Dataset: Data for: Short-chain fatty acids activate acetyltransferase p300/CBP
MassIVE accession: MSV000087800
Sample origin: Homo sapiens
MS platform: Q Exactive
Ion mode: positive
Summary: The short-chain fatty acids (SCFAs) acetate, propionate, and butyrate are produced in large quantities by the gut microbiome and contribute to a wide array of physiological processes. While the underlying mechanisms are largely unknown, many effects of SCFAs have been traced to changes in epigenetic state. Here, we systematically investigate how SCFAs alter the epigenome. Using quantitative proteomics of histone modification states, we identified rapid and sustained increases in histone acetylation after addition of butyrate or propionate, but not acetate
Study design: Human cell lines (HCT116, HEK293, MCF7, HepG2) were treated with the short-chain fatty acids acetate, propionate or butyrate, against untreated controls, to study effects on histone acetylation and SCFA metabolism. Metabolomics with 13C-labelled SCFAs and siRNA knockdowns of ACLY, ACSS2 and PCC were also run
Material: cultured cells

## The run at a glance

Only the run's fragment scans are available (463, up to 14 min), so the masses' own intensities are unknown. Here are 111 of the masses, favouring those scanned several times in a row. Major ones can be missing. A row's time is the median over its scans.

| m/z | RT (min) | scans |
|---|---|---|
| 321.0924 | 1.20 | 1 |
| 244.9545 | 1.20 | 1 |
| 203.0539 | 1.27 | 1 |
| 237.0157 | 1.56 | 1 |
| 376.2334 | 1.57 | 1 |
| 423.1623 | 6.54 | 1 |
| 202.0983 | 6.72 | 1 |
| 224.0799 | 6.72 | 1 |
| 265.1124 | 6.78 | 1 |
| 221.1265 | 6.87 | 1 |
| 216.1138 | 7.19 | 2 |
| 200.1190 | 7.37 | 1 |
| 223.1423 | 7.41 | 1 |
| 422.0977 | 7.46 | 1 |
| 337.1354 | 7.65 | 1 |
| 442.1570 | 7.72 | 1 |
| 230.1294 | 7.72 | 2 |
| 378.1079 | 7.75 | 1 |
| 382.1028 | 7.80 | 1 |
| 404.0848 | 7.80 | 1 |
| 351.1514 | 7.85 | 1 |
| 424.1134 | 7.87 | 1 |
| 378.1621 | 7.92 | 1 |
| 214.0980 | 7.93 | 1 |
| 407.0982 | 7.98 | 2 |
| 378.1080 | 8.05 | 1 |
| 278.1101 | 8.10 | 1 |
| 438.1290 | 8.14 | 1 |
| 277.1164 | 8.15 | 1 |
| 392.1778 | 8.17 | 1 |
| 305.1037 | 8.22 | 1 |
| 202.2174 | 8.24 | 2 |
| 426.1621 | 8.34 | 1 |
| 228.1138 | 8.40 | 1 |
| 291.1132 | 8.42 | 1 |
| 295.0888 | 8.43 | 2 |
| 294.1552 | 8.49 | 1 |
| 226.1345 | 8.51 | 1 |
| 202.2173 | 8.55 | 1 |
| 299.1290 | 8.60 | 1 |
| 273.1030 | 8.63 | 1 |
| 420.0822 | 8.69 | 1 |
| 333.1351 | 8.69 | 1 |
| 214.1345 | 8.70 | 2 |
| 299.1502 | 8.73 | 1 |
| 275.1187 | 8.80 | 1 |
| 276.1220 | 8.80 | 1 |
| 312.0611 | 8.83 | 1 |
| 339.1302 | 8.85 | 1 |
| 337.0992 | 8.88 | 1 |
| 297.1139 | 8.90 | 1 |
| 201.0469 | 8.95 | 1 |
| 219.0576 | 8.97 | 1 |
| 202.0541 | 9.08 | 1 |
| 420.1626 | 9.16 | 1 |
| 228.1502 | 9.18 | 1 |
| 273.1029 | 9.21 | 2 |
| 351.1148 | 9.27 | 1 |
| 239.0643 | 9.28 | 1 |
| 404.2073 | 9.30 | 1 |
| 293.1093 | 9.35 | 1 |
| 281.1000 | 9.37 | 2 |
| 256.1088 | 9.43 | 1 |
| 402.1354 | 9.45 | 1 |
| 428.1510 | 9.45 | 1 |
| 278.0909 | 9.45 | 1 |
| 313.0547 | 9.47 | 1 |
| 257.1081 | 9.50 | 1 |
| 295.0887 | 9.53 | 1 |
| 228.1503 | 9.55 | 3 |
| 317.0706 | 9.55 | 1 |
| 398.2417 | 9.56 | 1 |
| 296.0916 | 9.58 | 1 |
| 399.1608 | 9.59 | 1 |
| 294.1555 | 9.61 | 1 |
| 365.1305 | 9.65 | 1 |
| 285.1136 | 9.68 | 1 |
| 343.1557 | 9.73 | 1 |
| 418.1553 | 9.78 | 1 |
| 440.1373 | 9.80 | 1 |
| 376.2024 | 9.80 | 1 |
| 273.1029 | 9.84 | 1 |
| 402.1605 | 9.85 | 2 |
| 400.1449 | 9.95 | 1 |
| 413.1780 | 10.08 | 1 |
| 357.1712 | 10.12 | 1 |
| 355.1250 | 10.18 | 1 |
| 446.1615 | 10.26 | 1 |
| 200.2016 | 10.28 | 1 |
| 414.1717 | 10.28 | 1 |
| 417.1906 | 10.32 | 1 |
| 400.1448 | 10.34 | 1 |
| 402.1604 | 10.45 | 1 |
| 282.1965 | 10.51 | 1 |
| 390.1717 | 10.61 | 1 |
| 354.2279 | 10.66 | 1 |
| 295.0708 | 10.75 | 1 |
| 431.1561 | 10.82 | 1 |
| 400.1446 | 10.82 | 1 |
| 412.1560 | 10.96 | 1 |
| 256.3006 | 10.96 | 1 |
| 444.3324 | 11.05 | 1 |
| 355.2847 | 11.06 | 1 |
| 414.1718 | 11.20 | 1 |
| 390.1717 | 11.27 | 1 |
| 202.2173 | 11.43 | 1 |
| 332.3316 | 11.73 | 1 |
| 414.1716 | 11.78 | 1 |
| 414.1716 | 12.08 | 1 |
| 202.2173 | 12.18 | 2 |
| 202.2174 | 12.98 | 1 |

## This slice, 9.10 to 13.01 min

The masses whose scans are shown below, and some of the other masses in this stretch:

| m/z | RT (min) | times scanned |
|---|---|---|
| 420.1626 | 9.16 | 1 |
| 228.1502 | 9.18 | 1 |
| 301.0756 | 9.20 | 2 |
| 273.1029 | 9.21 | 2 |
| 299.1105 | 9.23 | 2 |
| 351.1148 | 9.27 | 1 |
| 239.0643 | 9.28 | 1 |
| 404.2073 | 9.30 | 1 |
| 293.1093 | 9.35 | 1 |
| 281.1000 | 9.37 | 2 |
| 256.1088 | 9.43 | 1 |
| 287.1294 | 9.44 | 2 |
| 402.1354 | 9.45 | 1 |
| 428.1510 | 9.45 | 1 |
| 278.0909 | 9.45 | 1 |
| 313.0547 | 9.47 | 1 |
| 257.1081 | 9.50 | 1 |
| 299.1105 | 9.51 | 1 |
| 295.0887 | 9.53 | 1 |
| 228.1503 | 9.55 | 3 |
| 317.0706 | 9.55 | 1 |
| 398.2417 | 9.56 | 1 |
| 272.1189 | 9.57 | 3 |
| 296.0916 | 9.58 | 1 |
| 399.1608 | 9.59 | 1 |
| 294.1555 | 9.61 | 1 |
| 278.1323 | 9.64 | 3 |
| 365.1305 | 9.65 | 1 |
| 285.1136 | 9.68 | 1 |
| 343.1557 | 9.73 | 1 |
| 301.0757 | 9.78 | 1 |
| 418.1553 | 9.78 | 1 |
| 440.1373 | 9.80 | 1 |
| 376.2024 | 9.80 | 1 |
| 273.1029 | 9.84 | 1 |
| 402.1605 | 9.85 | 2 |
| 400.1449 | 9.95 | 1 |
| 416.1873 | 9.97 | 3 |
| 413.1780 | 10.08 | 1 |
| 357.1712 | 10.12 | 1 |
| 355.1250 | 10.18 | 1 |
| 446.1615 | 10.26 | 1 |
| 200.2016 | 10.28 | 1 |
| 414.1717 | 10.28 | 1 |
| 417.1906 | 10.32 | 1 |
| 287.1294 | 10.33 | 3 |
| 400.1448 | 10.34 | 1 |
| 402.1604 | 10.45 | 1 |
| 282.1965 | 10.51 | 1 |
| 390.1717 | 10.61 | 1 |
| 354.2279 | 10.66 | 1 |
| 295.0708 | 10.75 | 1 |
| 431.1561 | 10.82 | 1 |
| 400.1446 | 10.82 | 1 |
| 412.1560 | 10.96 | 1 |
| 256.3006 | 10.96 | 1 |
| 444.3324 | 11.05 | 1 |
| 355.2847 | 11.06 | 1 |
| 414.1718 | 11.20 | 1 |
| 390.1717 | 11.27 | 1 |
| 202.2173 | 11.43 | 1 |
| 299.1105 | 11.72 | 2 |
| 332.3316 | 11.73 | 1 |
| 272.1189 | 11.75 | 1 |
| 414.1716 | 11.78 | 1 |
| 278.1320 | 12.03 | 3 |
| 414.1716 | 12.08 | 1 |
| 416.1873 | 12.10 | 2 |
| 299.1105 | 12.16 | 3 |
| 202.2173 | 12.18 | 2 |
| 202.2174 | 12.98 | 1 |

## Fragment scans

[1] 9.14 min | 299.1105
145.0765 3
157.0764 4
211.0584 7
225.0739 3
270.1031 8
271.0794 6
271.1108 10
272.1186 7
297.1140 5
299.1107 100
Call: Composition C12H20NaO7+; not identified further.

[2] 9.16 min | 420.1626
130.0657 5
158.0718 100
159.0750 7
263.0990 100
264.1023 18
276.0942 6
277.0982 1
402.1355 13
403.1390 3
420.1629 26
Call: Formula candidates: C20H27ClN5OS+ 0.08. Fragments with one fitting formula: 158.0718 C9H8N3+, 130.0657 C9H8N+.

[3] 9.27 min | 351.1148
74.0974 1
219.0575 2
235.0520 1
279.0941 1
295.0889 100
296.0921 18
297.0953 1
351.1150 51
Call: Formula candidates: C21H20O3P+ 0.26; C18H20N2NaO2S+ 0.11; C22H20ClO2+ 0.09.

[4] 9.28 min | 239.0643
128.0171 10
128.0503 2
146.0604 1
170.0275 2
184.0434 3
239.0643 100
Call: Fragments with one fitting formula: 128.0503 C9H6N+.

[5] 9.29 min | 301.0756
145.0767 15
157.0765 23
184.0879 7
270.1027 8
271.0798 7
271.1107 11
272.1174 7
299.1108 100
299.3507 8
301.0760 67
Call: Best ion formula, uncertain: C18H15NaOP+. Another ion of the same compound would help confirm this.

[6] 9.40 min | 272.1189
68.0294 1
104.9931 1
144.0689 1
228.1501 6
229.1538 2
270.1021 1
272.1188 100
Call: Composition C18H14N3+; not identified further. A better scan would help confirm this.

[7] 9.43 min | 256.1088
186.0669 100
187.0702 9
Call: Best ion formula, uncertain: C14H14N3O2+.
Assigned peaks: 186.0669: C10H8N3O+ (loss of C4H6O)

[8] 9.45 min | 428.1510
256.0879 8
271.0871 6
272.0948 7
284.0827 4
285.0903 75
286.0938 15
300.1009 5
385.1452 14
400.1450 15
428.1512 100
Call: Losses from the precursor: HNCO to 385.1452.

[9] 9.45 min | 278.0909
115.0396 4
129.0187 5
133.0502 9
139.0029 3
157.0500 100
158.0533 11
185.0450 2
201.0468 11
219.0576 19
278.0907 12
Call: Formula candidates: C9H17N3O5P+ 0.15. Fragments with one fitting formula: 133.0502 C5H9O4+, 129.0187 C5H5O4+.

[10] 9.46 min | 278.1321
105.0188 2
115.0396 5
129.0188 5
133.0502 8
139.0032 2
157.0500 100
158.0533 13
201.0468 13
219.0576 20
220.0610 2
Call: Likely Triethyl citrate, CCOC(=O)CC(O)(CC(=O)OCC)C(=O)OCC (C12H20O7, [M+H]+). What was isolated is the M+1 isotope of that ion.

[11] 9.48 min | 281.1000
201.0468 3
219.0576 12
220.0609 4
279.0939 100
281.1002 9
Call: Best ion formula, uncertain: C12H18NaO6+. Another ion of the same compound would help confirm this. Some main peaks are unassigned, so the spectrum may be mixed.

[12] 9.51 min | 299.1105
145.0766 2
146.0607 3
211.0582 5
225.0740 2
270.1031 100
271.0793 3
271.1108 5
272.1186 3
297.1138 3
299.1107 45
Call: Composition C12H20NaO7+; not identified further. Some main peaks are unassigned, so the spectrum may be mixed.

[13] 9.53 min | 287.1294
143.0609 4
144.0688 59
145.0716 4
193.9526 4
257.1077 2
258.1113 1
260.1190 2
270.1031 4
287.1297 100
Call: Best ion formula, uncertain: C18H15N4+.
Assigned peaks: 287.1297: C18H15N4+ (precursor); 270.1031: C18H12N3+ (loss of NH3); 144.0688: C9H8N2+•; 143.0609: C9H7N2+

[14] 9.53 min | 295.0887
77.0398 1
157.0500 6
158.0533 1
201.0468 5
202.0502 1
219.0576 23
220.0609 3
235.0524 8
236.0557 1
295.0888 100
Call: Likely O=P(Oc1ccccc1)(c1ccccc1)c1ccccc1 (C18H15O2P, [M+H]+). Class: Benzene and substituted derivatives.
Assigned peaks: 295.0888: C18H16O2P+ (precursor); 219.0576: C12H12O2P+ (loss of C6H4)
Structure candidates for C18H15O2P [M+H]+, most likely first: O=P(Oc1ccccc1)(c1ccccc1)c1ccccc1 (0.74); other (0.26)

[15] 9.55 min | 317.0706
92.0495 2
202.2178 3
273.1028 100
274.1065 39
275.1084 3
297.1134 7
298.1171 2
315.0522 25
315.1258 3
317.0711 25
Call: Comes out with scan 14, and together they fit one molecule, C18H15O2P, as [M+H]+ there and [M+Na]+ here. The ion is then C18H15NaO2P+.

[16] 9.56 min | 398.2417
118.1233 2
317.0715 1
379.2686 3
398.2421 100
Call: Best ion formula, uncertain: C21H33N3NaO3+. Another ion of the same compound would help confirm this.

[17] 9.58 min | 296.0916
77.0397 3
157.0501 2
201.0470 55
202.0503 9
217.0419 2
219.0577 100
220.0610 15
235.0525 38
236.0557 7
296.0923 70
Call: [M+H]+ of C18H15O2P; best candidate, uncertain: O=P(Oc1ccccc1)(c1ccccc1)c1ccccc1. What was isolated is the M+1 isotope of that ion.

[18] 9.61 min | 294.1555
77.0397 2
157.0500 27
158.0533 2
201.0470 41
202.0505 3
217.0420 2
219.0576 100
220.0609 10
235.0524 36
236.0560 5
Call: Composition C12H24NO7+; not identified further. Some main peaks are unassigned, so the spectrum may be mixed.

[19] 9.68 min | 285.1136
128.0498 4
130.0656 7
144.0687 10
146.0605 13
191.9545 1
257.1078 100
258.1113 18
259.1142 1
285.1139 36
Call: Best ion formula, uncertain: C18H13N4+.

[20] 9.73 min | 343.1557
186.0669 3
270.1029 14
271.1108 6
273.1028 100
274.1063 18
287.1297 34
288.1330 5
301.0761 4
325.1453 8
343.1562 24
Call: Formula candidates: C21H19N4O+ 0.15.

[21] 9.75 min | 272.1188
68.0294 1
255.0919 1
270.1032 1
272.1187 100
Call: Composition C18H14N3+; not identified further.

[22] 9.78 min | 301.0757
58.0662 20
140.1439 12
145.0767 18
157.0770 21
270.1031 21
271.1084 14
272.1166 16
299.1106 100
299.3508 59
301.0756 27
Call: Best ion formula, uncertain: C18H15NaOP+. Another ion of the same compound would help confirm this. Some main peaks are unassigned, so the spectrum may be mixed.

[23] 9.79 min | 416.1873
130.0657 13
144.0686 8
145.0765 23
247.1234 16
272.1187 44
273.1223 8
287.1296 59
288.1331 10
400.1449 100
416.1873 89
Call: Fragments with one fitting formula: 145.0765 C9H9N2+, 130.0657 C9H8N+.

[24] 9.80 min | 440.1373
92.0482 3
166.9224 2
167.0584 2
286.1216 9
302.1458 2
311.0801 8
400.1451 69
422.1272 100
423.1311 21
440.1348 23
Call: Losses from the precursor: H2O to 422.1272.

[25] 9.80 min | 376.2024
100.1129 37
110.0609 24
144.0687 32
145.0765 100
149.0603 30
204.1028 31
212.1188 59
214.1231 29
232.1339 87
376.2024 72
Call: Formula candidates: C23H26N3O2+ 0.73; C15H30N5O4S+ 0.10. The first would be C23H25N3O2 as [M+H]+. If C23H26N3O2+: assigned product ions: 232.1339 C14H18NO2+, 214.1231 C14H16NO+, 212.1188 C13H14N3+, 204.1028 C12H14NO2+, 149.0603 C9H9O2+, 145.0765 C9H9N2+, 110.0609 C6H8NO+, 100.1129 C6H14N+.

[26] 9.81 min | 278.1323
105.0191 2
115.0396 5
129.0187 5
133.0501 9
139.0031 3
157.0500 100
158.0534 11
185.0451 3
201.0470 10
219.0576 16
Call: Likely Triethyl citrate, CCOC(=O)CC(O)(CC(=O)OCC)C(=O)OCC (C12H20O7, [M+H]+). What was isolated is the M+1 isotope of that ion.

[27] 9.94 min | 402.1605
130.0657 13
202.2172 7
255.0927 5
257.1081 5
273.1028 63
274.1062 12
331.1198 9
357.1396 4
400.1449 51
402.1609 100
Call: Fragments with one fitting formula: 130.0657 C9H8N+. Commonly read as 130.0657 (indole methylene), though other structures fit.

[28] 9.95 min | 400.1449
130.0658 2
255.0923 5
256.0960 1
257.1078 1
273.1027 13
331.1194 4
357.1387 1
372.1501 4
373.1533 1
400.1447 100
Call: Losses from the precursor: CO to 372.1501. Fragments with one fitting formula: 130.0658 C9H8N+.

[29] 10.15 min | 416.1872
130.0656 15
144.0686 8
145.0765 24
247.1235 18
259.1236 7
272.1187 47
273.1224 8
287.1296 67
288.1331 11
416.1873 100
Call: Fragments with one fitting formula: 145.0765 C9H9N2+, 130.0656 C9H8N+. Commonly read as 130.0656 (indole methylene), though other structures fit.

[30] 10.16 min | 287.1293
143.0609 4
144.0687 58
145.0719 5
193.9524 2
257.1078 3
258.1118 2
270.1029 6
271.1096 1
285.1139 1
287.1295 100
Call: Best ion formula, uncertain: C18H15N4+.
Assigned peaks: 287.1295: C18H15N4+ (precursor); 270.1029: C18H12N3+ (loss of NH3); 144.0687: C9H8N2+•; 143.0609: C9H7N2+

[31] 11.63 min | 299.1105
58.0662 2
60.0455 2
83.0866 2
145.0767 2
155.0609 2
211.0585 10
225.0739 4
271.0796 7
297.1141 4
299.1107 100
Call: Likely Triethyl citrate, CCOC(=O)CC(O)(CC(=O)OCC)C(=O)OCC (C12H20O7, [M+Na]+).
Assigned peaks: 299.1107: C12H20NaO7+ (precursor); 271.0796: C10H16NaO7+ (loss of C2H4); 225.0739: C9H14NaO5+ (loss of C3H6O2); 211.0585: C8H12NaO5+ (loss of C4H8O2); 83.0866: C6H11+
Structure candidates for C12H20O7 [M+Na]+, most likely first: Triethyl citrate, CCOC(=O)CC(O)(CC(=O)OCC)C(=O)OCC (0.90); other (0.10)

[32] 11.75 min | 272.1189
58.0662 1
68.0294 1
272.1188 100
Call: Composition C18H14N3+; not identified further. A better scan would help confirm this.

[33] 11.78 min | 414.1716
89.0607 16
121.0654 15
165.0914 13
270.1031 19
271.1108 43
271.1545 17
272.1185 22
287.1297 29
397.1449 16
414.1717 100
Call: Losses from the precursor: NH3 to 397.1449. Fragments with one fitting formula: 121.0654 C8H9O+.

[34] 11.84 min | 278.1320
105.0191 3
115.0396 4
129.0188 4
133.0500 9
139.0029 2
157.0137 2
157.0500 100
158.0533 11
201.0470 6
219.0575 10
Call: Likely Triethyl citrate, CCOC(=O)CC(O)(CC(=O)OCC)C(=O)OCC (C12H20O7, [M+H]+). Class: Carboxylic acids and derivatives. What was isolated is the M+1 isotope of that ion.

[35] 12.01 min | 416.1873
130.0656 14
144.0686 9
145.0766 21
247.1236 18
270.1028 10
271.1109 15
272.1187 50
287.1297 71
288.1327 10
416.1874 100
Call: Fragments with one fitting formula: 145.0766 C9H9N2+, 130.0656 C9H8N+. Commonly read as 130.0656 (indole methylene), though other structures fit.

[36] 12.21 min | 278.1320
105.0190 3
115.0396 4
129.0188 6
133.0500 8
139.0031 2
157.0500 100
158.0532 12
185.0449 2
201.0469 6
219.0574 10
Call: Likely Triethyl citrate, CCOC(=O)CC(O)(CC(=O)OCC)C(=O)OCC (C12H20O7, [M+H]+). Class: Carboxylic acids and derivatives. What was isolated is the M+1 isotope of that ion.

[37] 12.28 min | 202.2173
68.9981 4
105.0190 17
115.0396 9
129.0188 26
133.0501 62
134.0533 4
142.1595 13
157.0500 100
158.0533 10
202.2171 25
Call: Best ion formula, uncertain: C12H28NO+. The call may need more than this one scan. Some main peaks are unassigned, so the spectrum may be mixed.

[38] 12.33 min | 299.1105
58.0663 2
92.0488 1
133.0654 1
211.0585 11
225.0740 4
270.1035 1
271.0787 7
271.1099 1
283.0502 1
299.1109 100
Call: Likely Triethyl citrate, CCOC(=O)CC(O)(CC(=O)OCC)C(=O)OCC (C12H20O7, [M+Na]+). Class: Carboxylic acids and derivatives. A better scan would help confirm this.
Assigned peaks: 299.1109: C12H20NaO7+ (precursor); 225.0740: C9H14NaO5+ (loss of C3H6O2); 211.0585: C8H12NaO5+ (loss of C4H8O2); 133.0654: C9H9O+
Structure candidates for C12H20O7 [M+Na]+, most likely first: Triethyl citrate, CCOC(=O)CC(O)(CC(=O)OCC)C(=O)OCC (0.89); other (0.11)

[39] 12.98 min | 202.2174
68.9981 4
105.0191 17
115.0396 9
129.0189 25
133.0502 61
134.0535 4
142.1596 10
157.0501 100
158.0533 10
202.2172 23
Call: Best ion formula, uncertain: C12H28NO+. The call may need more than this one scan. Some main peaks are unassigned, so the spectrum may be mixed.

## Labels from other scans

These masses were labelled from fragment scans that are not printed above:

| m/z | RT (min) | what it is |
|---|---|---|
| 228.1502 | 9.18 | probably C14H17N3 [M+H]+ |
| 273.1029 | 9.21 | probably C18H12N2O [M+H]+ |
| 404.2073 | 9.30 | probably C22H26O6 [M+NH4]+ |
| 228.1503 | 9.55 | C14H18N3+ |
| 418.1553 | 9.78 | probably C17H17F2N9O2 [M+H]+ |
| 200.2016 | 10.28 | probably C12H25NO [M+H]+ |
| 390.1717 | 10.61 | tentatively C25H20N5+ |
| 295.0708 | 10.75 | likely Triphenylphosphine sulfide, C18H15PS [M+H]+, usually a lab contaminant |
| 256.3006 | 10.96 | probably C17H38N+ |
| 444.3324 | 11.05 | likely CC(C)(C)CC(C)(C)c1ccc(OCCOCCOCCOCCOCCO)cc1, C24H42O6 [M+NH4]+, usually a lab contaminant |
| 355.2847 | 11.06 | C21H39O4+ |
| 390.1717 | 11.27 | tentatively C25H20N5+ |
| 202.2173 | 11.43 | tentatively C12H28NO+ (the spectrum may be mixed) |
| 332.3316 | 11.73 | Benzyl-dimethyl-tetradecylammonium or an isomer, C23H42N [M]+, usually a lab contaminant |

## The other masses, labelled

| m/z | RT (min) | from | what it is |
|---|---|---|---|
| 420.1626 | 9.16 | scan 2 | no label |
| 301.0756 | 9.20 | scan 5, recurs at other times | tentatively C18H15NaOP+ (perhaps background, or a peak's tail) |
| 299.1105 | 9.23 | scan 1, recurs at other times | probably C12H20NaO7+ (perhaps background, or a peak's tail) |
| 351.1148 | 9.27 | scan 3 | no label |
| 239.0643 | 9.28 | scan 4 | no label |
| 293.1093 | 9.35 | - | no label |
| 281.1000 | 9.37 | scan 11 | tentatively C12H18NaO6+ (the spectrum may be mixed) |
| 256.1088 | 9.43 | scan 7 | tentatively C14H14N3O2+ |
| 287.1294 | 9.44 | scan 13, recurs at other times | tentatively C18H15N4+ (perhaps background, or a peak's tail) |
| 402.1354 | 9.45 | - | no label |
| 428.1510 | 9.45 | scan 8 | no label |
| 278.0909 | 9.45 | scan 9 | no label |
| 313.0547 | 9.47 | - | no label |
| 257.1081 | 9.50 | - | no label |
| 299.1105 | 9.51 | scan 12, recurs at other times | probably C12H20NaO7+ (the spectrum may be mixed) (perhaps background, or a peak's tail) |
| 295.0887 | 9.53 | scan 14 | likely O=P(Oc1ccccc1)(c1ccccc1)c1ccccc1, C18H15O2P [M+H]+, usually a lab contaminant |
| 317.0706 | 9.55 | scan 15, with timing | probably [M+Na]+ of the molecule that gives 295.0887 (likely O=P(Oc1ccccc1)(c1ccccc1)c1ccccc1), usually a lab contaminant |
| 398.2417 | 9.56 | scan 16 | tentatively C21H33N3NaO3+ |
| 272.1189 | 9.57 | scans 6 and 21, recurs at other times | probably C18H14N3+ (perhaps background, or a peak's tail) |
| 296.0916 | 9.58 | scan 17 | perhaps an isotope peak of C18H16O2P+ |
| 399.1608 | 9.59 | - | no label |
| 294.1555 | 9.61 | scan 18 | probably C12H24NO7+ (the spectrum may be mixed) |
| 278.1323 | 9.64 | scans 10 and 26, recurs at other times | perhaps an isotope peak of C12H21O7+ (perhaps background, or a peak's tail) |
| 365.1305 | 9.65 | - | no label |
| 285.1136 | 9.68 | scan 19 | tentatively C18H13N4+ |
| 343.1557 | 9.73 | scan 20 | no label |
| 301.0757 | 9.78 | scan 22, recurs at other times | tentatively C18H15NaOP+ (the spectrum may be mixed) (perhaps background, or a peak's tail) |
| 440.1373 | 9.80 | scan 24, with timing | probably [M+Na]+ of the molecule that gives 418.1553 (C17H17F2N9O2) |
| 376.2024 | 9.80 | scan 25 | no label |
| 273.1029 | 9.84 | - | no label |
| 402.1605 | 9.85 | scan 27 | no label |
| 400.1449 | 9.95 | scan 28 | no label |
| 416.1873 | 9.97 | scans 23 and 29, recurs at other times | no label (perhaps background, or a peak's tail) |
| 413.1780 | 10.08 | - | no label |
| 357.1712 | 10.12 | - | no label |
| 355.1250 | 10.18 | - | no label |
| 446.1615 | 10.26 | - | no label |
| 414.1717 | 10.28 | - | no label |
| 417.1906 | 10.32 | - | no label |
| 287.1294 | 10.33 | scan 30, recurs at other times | tentatively C18H15N4+ (perhaps background, or a peak's tail) |
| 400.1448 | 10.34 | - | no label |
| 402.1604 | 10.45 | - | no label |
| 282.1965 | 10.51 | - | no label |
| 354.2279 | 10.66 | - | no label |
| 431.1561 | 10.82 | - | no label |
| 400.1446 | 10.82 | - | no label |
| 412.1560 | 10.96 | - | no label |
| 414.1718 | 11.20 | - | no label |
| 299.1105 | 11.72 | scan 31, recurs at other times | likely Triethyl citrate, C12H20O7 [M+Na]+, usually a lab contaminant (perhaps background, or a peak's tail) |
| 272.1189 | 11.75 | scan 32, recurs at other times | probably C18H14N3+ (perhaps background, or a peak's tail) |
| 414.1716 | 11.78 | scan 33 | no label |
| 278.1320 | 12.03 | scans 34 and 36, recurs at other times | perhaps an isotope peak of C12H21O7+ (perhaps background, or a peak's tail) |
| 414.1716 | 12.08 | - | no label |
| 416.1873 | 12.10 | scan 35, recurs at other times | no label (perhaps background, or a peak's tail) |
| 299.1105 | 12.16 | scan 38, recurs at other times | likely Triethyl citrate, C12H20O7 [M+Na]+, usually a lab contaminant (perhaps background, or a peak's tail) |
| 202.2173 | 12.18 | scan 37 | tentatively C12H28NO+ (the spectrum may be mixed) |
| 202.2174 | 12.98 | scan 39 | tentatively C12H28NO+ (the spectrum may be mixed) |

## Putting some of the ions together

- At 9.53 min, 2 masses probably come from one molecule, likely O=P(Oc1ccccc1)(c1ccccc1)c1ccccc1 (C18H15O2P), usually a lab contaminant: 295.0887 [M+H]+ and 317.0706 [M+Na]+.
- At 9.78 min, 2 masses probably come from one molecule, C17H17F2N9O2: 418.1553 [M+H]+ and 440.1373 [M+Na]+.